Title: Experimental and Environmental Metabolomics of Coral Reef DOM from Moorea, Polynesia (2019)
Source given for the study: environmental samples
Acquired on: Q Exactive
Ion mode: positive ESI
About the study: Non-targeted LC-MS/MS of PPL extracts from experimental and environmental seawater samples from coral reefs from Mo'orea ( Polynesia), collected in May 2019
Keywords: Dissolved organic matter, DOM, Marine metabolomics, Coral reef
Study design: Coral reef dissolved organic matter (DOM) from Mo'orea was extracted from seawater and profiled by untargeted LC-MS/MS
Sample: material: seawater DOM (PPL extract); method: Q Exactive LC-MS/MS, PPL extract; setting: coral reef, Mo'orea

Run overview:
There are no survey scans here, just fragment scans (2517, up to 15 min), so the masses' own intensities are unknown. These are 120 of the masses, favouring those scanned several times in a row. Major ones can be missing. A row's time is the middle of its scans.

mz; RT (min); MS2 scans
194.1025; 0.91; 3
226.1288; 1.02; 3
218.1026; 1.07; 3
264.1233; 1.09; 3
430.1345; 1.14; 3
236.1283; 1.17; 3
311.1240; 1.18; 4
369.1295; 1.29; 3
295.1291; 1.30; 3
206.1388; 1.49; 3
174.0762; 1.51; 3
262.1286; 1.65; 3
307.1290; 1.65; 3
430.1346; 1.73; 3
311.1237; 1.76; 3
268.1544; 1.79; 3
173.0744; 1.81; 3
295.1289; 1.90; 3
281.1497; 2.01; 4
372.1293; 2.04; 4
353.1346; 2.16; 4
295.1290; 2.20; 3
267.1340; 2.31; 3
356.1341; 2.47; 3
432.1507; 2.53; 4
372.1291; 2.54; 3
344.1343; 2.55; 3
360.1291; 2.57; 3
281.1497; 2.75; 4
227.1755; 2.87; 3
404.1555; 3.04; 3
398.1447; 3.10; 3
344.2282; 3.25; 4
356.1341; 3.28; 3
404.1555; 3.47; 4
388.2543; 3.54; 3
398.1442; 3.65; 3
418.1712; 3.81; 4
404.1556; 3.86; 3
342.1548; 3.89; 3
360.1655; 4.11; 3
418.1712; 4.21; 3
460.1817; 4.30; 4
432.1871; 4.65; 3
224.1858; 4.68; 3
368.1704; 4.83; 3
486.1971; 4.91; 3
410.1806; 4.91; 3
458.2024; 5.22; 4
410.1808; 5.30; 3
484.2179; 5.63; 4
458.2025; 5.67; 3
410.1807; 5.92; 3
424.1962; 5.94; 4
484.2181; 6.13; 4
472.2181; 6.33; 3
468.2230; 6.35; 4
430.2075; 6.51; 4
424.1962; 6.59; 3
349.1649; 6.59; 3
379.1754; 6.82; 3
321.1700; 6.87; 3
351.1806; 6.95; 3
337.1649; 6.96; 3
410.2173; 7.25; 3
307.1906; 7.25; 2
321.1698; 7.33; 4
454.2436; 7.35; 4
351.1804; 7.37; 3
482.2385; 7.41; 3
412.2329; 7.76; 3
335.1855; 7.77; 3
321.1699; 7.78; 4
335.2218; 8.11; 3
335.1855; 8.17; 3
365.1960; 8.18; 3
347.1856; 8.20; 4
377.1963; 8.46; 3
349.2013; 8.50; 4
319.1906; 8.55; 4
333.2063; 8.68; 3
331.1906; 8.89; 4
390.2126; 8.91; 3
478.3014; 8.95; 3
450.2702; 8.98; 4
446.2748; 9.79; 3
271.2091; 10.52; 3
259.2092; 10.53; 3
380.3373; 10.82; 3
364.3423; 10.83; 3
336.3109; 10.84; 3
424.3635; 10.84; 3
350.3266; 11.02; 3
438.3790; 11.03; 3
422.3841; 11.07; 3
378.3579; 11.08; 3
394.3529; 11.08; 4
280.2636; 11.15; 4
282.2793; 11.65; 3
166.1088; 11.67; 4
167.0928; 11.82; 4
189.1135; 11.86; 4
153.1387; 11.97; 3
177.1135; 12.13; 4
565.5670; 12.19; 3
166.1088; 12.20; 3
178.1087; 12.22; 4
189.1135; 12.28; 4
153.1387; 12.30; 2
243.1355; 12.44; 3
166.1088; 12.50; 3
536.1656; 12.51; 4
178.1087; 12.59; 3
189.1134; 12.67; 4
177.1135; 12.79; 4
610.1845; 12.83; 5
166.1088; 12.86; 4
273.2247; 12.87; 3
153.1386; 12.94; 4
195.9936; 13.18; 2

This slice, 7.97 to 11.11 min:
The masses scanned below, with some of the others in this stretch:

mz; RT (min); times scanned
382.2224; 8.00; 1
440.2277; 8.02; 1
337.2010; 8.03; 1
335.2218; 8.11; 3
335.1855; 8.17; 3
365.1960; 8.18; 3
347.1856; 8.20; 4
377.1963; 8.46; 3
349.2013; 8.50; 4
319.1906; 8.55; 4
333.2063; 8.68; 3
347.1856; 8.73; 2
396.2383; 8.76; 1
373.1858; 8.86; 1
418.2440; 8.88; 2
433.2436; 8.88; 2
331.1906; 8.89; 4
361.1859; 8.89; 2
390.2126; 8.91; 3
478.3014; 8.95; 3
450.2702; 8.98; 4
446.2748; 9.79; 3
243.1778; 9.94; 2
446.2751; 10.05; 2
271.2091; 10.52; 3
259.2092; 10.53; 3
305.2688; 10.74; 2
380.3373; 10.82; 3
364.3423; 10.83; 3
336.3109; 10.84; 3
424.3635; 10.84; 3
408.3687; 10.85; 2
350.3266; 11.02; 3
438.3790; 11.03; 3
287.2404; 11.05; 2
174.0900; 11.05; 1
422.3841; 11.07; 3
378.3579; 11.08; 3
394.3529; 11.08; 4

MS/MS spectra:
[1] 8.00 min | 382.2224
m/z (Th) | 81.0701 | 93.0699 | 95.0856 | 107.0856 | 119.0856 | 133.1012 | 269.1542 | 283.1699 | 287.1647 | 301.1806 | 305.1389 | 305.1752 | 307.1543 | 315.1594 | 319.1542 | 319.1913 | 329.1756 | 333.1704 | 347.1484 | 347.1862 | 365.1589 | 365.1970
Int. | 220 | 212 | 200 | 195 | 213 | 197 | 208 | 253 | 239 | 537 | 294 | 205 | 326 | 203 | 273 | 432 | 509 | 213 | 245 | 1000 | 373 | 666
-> Likely formula C20H28O6 ([M+NH4]+, ion C20H32NO6+).
Assigned peaks: m/z 81.0701 C6H9+; m/z 93.0699 C7H9+; m/z 95.0856 C7H11+; m/z 107.0856 C8H11+; m/z 119.0856 C9H11+; m/z 133.1012 C10H13+; m/z 269.1542 C18H21O2+; m/z 283.1699 C19H23O2+; m/z 287.1647 C18H23O3+; m/z 301.1806 C19H25O3+; m/z 305.1389 C17H21O5+; m/z 305.1752 C18H25O4+ loss of C2H7NO2; m/z 307.1543 C17H23O5+ loss of C3H9NO; m/z 315.1594 C19H23O4+; m/z 319.1542 C18H23O5+; m/z 319.1913 C19H27O4+ loss of CH5NO2; m/z 329.1756 C20H25O4+ loss of 2 H2O + NH3; m/z 333.1704 C19H25O5+; m/z 347.1862 C20H27O5+ loss of H2O + NH3; m/z 365.1970 C20H29O6+ loss of NH3

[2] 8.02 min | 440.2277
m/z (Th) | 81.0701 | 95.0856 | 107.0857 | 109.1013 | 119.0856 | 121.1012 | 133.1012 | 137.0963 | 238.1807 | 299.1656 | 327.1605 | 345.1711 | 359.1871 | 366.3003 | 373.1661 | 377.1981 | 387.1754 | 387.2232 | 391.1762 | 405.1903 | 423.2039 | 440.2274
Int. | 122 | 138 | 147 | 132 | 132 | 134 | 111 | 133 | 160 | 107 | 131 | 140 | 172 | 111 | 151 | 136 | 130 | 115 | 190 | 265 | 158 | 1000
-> Composition C22H34NO8+; not identified further.
Assigned peaks: m/z 81.0701 C6H9+; m/z 95.0856 C7H11+; m/z 107.0857 C8H11+; m/z 109.1013 C8H13+; m/z 119.0856 C9H11+; m/z 121.1012 C9H13+; m/z 133.1012 C10H13+; m/z 137.0963 C9H13O+; m/z 238.1807 C14H24NO2+; m/z 391.1762 C21H27O7+; m/z 405.1903 C22H29O7+ loss of H2O + NH3; m/z 440.2274 C22H34NO8+ (precursor)

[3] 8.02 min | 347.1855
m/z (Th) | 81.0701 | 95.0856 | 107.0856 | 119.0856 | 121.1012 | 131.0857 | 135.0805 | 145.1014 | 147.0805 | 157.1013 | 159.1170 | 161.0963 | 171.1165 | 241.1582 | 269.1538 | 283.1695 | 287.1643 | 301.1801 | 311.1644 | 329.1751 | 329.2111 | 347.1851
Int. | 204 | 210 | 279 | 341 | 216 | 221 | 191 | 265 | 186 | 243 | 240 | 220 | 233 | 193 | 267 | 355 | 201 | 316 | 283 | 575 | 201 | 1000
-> Composition C20H27O5+; not identified further.
Assigned peaks: m/z 81.0701 C6H9+; m/z 95.0856 C7H11+; m/z 107.0856 C8H11+; m/z 119.0856 C9H11+; m/z 121.1012 C9H13+; m/z 131.0857 C10H11+; m/z 135.0805 C9H11O+; m/z 145.1014 C11H13+; m/z 147.0805 C10H11O+; m/z 157.1013 C12H13+; m/z 159.1170 C12H15+; m/z 161.0963 C11H13O+; m/z 171.1165 C13H15+; m/z 241.1582 C17H21O+; m/z 269.1538 C18H21O2+ loss of C2H6O3; m/z 283.1695 C19H23O2+ loss of CH2O2 + H2O; m/z 287.1643 C18H23O3+ loss of C2H4O2; m/z 301.1801 C19H25O3+ loss of CH2O2; m/z 311.1644 C20H23O3+ loss of 2 H2O; m/z 329.1751 C20H25O4+ loss of H2O; m/z 347.1851 C20H27O5+ (precursor)

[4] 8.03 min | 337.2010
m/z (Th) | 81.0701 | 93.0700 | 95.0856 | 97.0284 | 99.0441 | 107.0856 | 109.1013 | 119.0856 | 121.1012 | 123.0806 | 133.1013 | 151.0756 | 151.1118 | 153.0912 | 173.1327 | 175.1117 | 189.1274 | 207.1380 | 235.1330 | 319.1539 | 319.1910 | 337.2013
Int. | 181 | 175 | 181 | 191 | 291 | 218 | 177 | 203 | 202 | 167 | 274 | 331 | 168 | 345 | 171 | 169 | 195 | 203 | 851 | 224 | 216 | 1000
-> Composition C19H29O5+; not identified further.
Assigned peaks: m/z 81.0701 C6H9+; m/z 93.0700 C7H9+; m/z 95.0856 C7H11+; m/z 97.0284 C5H5O2+; m/z 99.0441 C5H7O2+; m/z 107.0856 C8H11+; m/z 109.1013 C8H13+; m/z 119.0856 C9H11+; m/z 121.1012 C9H13+; m/z 123.0806 C8H11O+; m/z 133.1013 C10H13+; m/z 151.0756 C9H11O2+; m/z 151.1118 C10H15O+; m/z 153.0912 C9H13O2+; m/z 173.1327 C13H17+; m/z 175.1117 C12H15O+; m/z 189.1274 C13H17O+; m/z 207.1380 C13H19O2+; m/z 235.1330 C14H19O3+; m/z 319.1910 C19H27O4+ loss of H2O; m/z 337.2013 C19H29O5+ (precursor)

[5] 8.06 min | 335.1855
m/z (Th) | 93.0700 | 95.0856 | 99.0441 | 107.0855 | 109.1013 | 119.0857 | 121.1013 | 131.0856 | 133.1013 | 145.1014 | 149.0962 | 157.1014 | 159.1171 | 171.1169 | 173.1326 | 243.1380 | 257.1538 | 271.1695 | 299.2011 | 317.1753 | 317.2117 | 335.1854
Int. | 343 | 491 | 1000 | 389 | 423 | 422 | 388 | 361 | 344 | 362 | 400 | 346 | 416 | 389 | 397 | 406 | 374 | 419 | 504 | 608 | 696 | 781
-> Composition C19H27O5+; not identified further.
Assigned peaks: m/z 93.0700 C7H9+; m/z 95.0856 C7H11+; m/z 99.0441 C5H7O2+; m/z 107.0855 C8H11+; m/z 109.1013 C8H13+; m/z 119.0857 C9H11+; m/z 121.1013 C9H13+; m/z 131.0856 C10H11+; m/z 133.1013 C10H13+; m/z 145.1014 C11H13+; m/z 149.0962 C10H13O+; m/z 157.1014 C12H13+; m/z 159.1171 C12H15+; m/z 171.1169 C13H15+; m/z 173.1326 C13H17+; m/z 243.1380 C16H19O2+ loss of C3H8O3; m/z 257.1538 C17H21O2+ loss of C2H6O3; m/z 271.1695 C18H23O2+ loss of CH2O2 + H2O; m/z 317.1753 C19H25O4+ loss of H2O; m/z 335.1854 C19H27O5+ (precursor)

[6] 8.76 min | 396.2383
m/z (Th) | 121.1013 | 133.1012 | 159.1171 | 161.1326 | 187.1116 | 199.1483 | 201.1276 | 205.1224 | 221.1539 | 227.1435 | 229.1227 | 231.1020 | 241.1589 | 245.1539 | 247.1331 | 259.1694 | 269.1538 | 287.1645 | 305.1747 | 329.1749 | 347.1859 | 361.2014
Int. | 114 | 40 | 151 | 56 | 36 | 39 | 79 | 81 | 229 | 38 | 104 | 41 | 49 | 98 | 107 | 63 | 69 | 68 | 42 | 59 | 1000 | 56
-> Likely formula C21H30O6 ([M+NH4]+, ion C21H34NO6+).
Assigned peaks: m/z 121.1013 C9H13+; m/z 159.1171 C12H15+; m/z 161.1326 C12H17+; m/z 201.1276 C14H17O+; m/z 205.1224 C13H17O2+; m/z 221.1539 C14H21O2+; m/z 245.1539 C16H21O2+; m/z 247.1331 C15H19O3+; m/z 259.1694 C17H23O2+; m/z 269.1538 C18H21O2+; m/z 287.1645 C18H23O3+; m/z 305.1747 C18H25O4+ loss of C3H9NO2; m/z 329.1749 C20H25O4+; m/z 347.1859 C20H27O5+; m/z 361.2014 C21H29O5+ loss of H2O + NH3

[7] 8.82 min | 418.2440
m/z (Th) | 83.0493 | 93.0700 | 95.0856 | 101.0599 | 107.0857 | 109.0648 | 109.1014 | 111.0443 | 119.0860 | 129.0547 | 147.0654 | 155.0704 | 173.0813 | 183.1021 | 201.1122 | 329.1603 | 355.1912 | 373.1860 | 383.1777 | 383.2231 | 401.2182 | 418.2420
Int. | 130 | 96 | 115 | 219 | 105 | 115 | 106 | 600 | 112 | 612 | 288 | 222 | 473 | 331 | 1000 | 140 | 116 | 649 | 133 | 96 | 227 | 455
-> Composition C20H36NO8+; not identified further.
Assigned peaks: m/z 83.0493 C5H7O+; m/z 93.0700 C7H9+; m/z 95.0856 C7H11+; m/z 101.0599 C5H9O2+; m/z 107.0857 C8H11+; m/z 109.0648 C7H9O+; m/z 109.1014 C8H13+; m/z 111.0443 C6H7O2+; m/z 119.0860 C9H11+; m/z 129.0547 C6H9O3+; m/z 147.0654 C6H11O4+; m/z 155.0704 C8H11O3+; m/z 173.0813 C8H13O4+; m/z 183.1021 C10H15O3+; m/z 201.1122 C10H17O4+; m/z 329.1603 C16H25O7+ loss of C4H11NO; m/z 373.1860 C18H29O8+ loss of C2H7N; m/z 401.2182 C20H33O8+ loss of NH3; m/z 418.2420 C20H36NO8+ (precursor)

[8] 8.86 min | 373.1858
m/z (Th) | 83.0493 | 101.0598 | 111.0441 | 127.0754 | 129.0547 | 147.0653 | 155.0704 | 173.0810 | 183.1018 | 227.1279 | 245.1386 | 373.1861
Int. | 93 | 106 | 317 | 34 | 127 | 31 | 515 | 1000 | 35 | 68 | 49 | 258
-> Composition C18H29O8+; not identified further.
Assigned peaks: m/z 83.0493 C5H7O+; m/z 101.0598 C5H9O2+; m/z 111.0441 C6H7O2+; m/z 129.0547 C6H9O3+; m/z 155.0704 C8H11O3+; m/z 173.0810 C8H13O4+; m/z 227.1279 C12H19O4+; m/z 245.1386 C12H21O5+; m/z 373.1861 C18H29O8+ (precursor)

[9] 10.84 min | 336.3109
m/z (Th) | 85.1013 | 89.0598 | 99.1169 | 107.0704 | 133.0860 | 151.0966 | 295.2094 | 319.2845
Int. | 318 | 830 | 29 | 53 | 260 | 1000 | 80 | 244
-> [M+NH4]+ of C18H38O4; probably Triethylene Glycol Monododecyl Ether, CCCCCCCCCCCCOCCOCCOCCO or a near isomer.
Assigned peaks: m/z 85.1013 C6H13+; m/z 107.0704 C4H11O3+; m/z 151.0966 C6H15O4+; m/z 319.2845 C18H39O4+ loss of NH3

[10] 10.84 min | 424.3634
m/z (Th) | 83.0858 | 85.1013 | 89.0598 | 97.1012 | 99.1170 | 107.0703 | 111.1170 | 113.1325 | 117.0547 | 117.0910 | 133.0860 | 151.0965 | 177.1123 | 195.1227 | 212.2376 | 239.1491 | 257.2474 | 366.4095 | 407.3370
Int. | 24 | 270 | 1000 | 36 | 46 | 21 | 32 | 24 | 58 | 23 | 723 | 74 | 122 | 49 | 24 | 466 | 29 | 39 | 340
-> [M+NH4]+ of C22H46O6; probably Laureth-5, CCCCCCCCCCCCOCCOCCOCCOCCOCCO or a near isomer.
Assigned peaks: m/z 85.1013 C6H13+; m/z 99.1170 C7H15+; m/z 117.0547 C5H9O3+; m/z 151.0965 C6H15O4+; m/z 195.1227 C8H19O5+; m/z 239.1491 C10H23O6+; m/z 407.3370 C22H47O6+ loss of NH3

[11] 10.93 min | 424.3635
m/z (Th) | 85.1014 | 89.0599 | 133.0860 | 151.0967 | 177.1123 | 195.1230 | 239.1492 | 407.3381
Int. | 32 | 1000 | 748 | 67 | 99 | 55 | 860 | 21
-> [M+NH4]+ of C22H46O6; probably Laureth-5, CCCCCCCCCCCCOCCOCCOCCOCCOCCO or a near isomer.
Assigned peaks: m/z 151.0967 C6H15O4+; m/z 195.1230 C8H19O5+; m/z 239.1492 C10H23O6+

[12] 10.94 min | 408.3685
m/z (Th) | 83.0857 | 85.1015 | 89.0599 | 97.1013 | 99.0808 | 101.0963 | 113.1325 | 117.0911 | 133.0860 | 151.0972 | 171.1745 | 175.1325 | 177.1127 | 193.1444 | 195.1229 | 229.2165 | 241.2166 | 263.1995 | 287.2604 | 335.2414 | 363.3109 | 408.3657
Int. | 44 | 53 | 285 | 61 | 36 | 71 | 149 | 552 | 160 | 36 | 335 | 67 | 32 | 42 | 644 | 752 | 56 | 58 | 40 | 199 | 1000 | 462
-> Tentative composition C22H50NO5+.
Assigned peaks: m/z 83.0857 C6H11+; m/z 85.1015 C6H13+; m/z 97.1013 C7H13+; m/z 101.0963 C6H13O+; m/z 113.1325 C8H17+; m/z 117.0911 C6H13O2+; m/z 171.1745 C11H23O+; m/z 175.1325 C9H19O3+; m/z 193.1444 C9H21O4+; m/z 195.1229 C8H19O5+; m/z 363.3109 C20H43O5+ loss of C2H7N; m/z 408.3657 C22H50NO5+ (precursor)

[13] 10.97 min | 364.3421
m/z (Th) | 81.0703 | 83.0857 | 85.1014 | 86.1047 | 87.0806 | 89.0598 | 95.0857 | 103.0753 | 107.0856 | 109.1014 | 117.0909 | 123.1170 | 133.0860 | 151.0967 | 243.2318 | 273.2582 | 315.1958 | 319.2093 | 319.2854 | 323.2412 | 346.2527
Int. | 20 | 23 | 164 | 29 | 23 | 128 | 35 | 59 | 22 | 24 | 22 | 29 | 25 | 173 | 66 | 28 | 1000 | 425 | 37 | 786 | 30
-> Tentative composition C20H46NO4+. A better scan would help confirm this. Some main peaks are unassigned, so the spectrum may be mixed.

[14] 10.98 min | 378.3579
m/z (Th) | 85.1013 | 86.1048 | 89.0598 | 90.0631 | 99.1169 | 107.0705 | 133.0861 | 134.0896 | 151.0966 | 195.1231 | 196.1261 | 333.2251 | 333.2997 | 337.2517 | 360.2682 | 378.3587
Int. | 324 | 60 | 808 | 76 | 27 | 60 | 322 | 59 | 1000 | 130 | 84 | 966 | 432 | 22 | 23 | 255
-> [M+NH4]+ of C21H44O4; a weak lead is 2-[2-(2-pentadecoxyethoxy)ethoxy]ethanol, CCCCCCCCCCCCCCCOCCOCCOCCO or something close to it.
Ranked candidates for C21H44O4 [M+NH4]+: 2-[2-(2-pentadecoxyethoxy)ethoxy]ethanol, CCCCCCCCCCCCCCCOCCOCCOCCO: 0.23; something else: 0.77
Assigned peaks: m/z 85.1013 C6H13+; m/z 107.0705 C4H11O3+; m/z 151.0966 C6H15O4+; m/z 333.2997 C19H41O4+ loss of C2H7N; m/z 378.3587 C21H48NO4+ (precursor)

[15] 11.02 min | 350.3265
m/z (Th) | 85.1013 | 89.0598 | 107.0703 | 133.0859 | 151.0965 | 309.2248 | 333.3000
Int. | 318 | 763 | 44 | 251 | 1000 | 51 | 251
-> [M+NH4]+ of C19H40O4; a weak lead is 2-[2-(2-tridecoxyethoxy)ethoxy]ethanol, CCCCCCCCCCCCCOCCOCCOCCO or something close to it. Class: Organooxygen compounds.
Assigned peaks: m/z 85.1013 C6H13+; m/z 107.0703 C4H11O3+; m/z 151.0965 C6H15O4+; m/z 333.3000 C19H41O4+ loss of NH3

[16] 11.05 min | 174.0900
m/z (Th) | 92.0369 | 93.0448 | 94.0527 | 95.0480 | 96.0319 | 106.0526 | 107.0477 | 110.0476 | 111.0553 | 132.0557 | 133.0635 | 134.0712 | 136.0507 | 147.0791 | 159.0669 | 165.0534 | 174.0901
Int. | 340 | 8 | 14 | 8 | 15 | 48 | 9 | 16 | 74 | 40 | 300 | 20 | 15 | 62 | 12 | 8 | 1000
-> Mass differences fit HCN to 147.0791. Fragments with one fitting formula: 134.0712 C7H8N3+, 132.0557 C7H6N3+. No confident formula. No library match.

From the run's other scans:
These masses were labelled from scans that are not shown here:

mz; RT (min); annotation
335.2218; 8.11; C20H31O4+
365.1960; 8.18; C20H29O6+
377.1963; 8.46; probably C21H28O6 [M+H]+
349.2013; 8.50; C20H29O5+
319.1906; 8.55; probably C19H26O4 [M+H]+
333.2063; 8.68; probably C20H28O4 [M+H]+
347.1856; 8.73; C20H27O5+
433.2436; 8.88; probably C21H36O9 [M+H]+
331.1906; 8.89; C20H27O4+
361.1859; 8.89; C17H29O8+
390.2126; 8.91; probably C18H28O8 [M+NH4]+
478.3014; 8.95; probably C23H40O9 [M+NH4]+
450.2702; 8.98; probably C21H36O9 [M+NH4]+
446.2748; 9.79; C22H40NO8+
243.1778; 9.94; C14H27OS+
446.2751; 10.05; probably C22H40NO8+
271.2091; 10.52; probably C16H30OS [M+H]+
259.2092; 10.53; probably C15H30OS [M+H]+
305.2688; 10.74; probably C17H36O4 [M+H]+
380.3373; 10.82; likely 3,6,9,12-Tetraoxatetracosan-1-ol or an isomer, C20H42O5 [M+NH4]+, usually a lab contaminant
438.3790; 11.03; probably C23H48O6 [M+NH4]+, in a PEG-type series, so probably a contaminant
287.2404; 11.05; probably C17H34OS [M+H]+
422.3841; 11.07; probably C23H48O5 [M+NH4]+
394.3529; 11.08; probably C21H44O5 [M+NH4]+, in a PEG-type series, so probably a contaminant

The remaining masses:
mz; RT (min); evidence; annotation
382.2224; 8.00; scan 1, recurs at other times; probably C20H28O6 [M+NH4]+ (perhaps background, or a peak's tail)
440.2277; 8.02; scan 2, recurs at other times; C22H34NO8+ (perhaps background, or a peak's tail)
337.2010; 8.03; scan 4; C19H29O5+
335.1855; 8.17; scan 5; C19H27O5+
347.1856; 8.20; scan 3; C20H27O5+
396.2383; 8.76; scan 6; probably C21H30O6 [M+NH4]+
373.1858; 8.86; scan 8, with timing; probably [M+H]+ of the molecule that gives 390.2126 (C18H28O8)
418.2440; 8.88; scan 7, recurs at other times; C20H36NO8+ (perhaps background, or a peak's tail)
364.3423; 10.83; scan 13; tentatively C20H46NO4+ (the spectrum may be mixed), in a PEG-type series, so probably a contaminant
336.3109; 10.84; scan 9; likely Triethylene Glycol Monododecyl Ether or an isomer, C18H38O4 [M+NH4]+, usually a lab contaminant
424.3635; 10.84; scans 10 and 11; likely Laureth-5 or an isomer, C22H46O6 [M+NH4]+, usually a lab contaminant
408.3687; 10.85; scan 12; tentatively C22H50NO5+, in a PEG-type series, so probably a contaminant
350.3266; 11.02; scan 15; tentatively 2-[2-(2-tridecoxyethoxy)ethoxy]ethanol or an isomer, C19H40O4 [M+NH4]+, usually a lab contaminant
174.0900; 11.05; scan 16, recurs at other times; unlabelled (perhaps background, or a peak's tail)
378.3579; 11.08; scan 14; tentatively 2-[2-(2-pentadecoxyethoxy)ethoxy]ethanol or an isomer, C21H44O4 [M+NH4]+, usually a lab contaminant

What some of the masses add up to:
- At 8.91 min, 2 masses probably come from one molecule, C18H28O8: 390.2126 [M+NH4]+ and 373.1858 [M+H]+.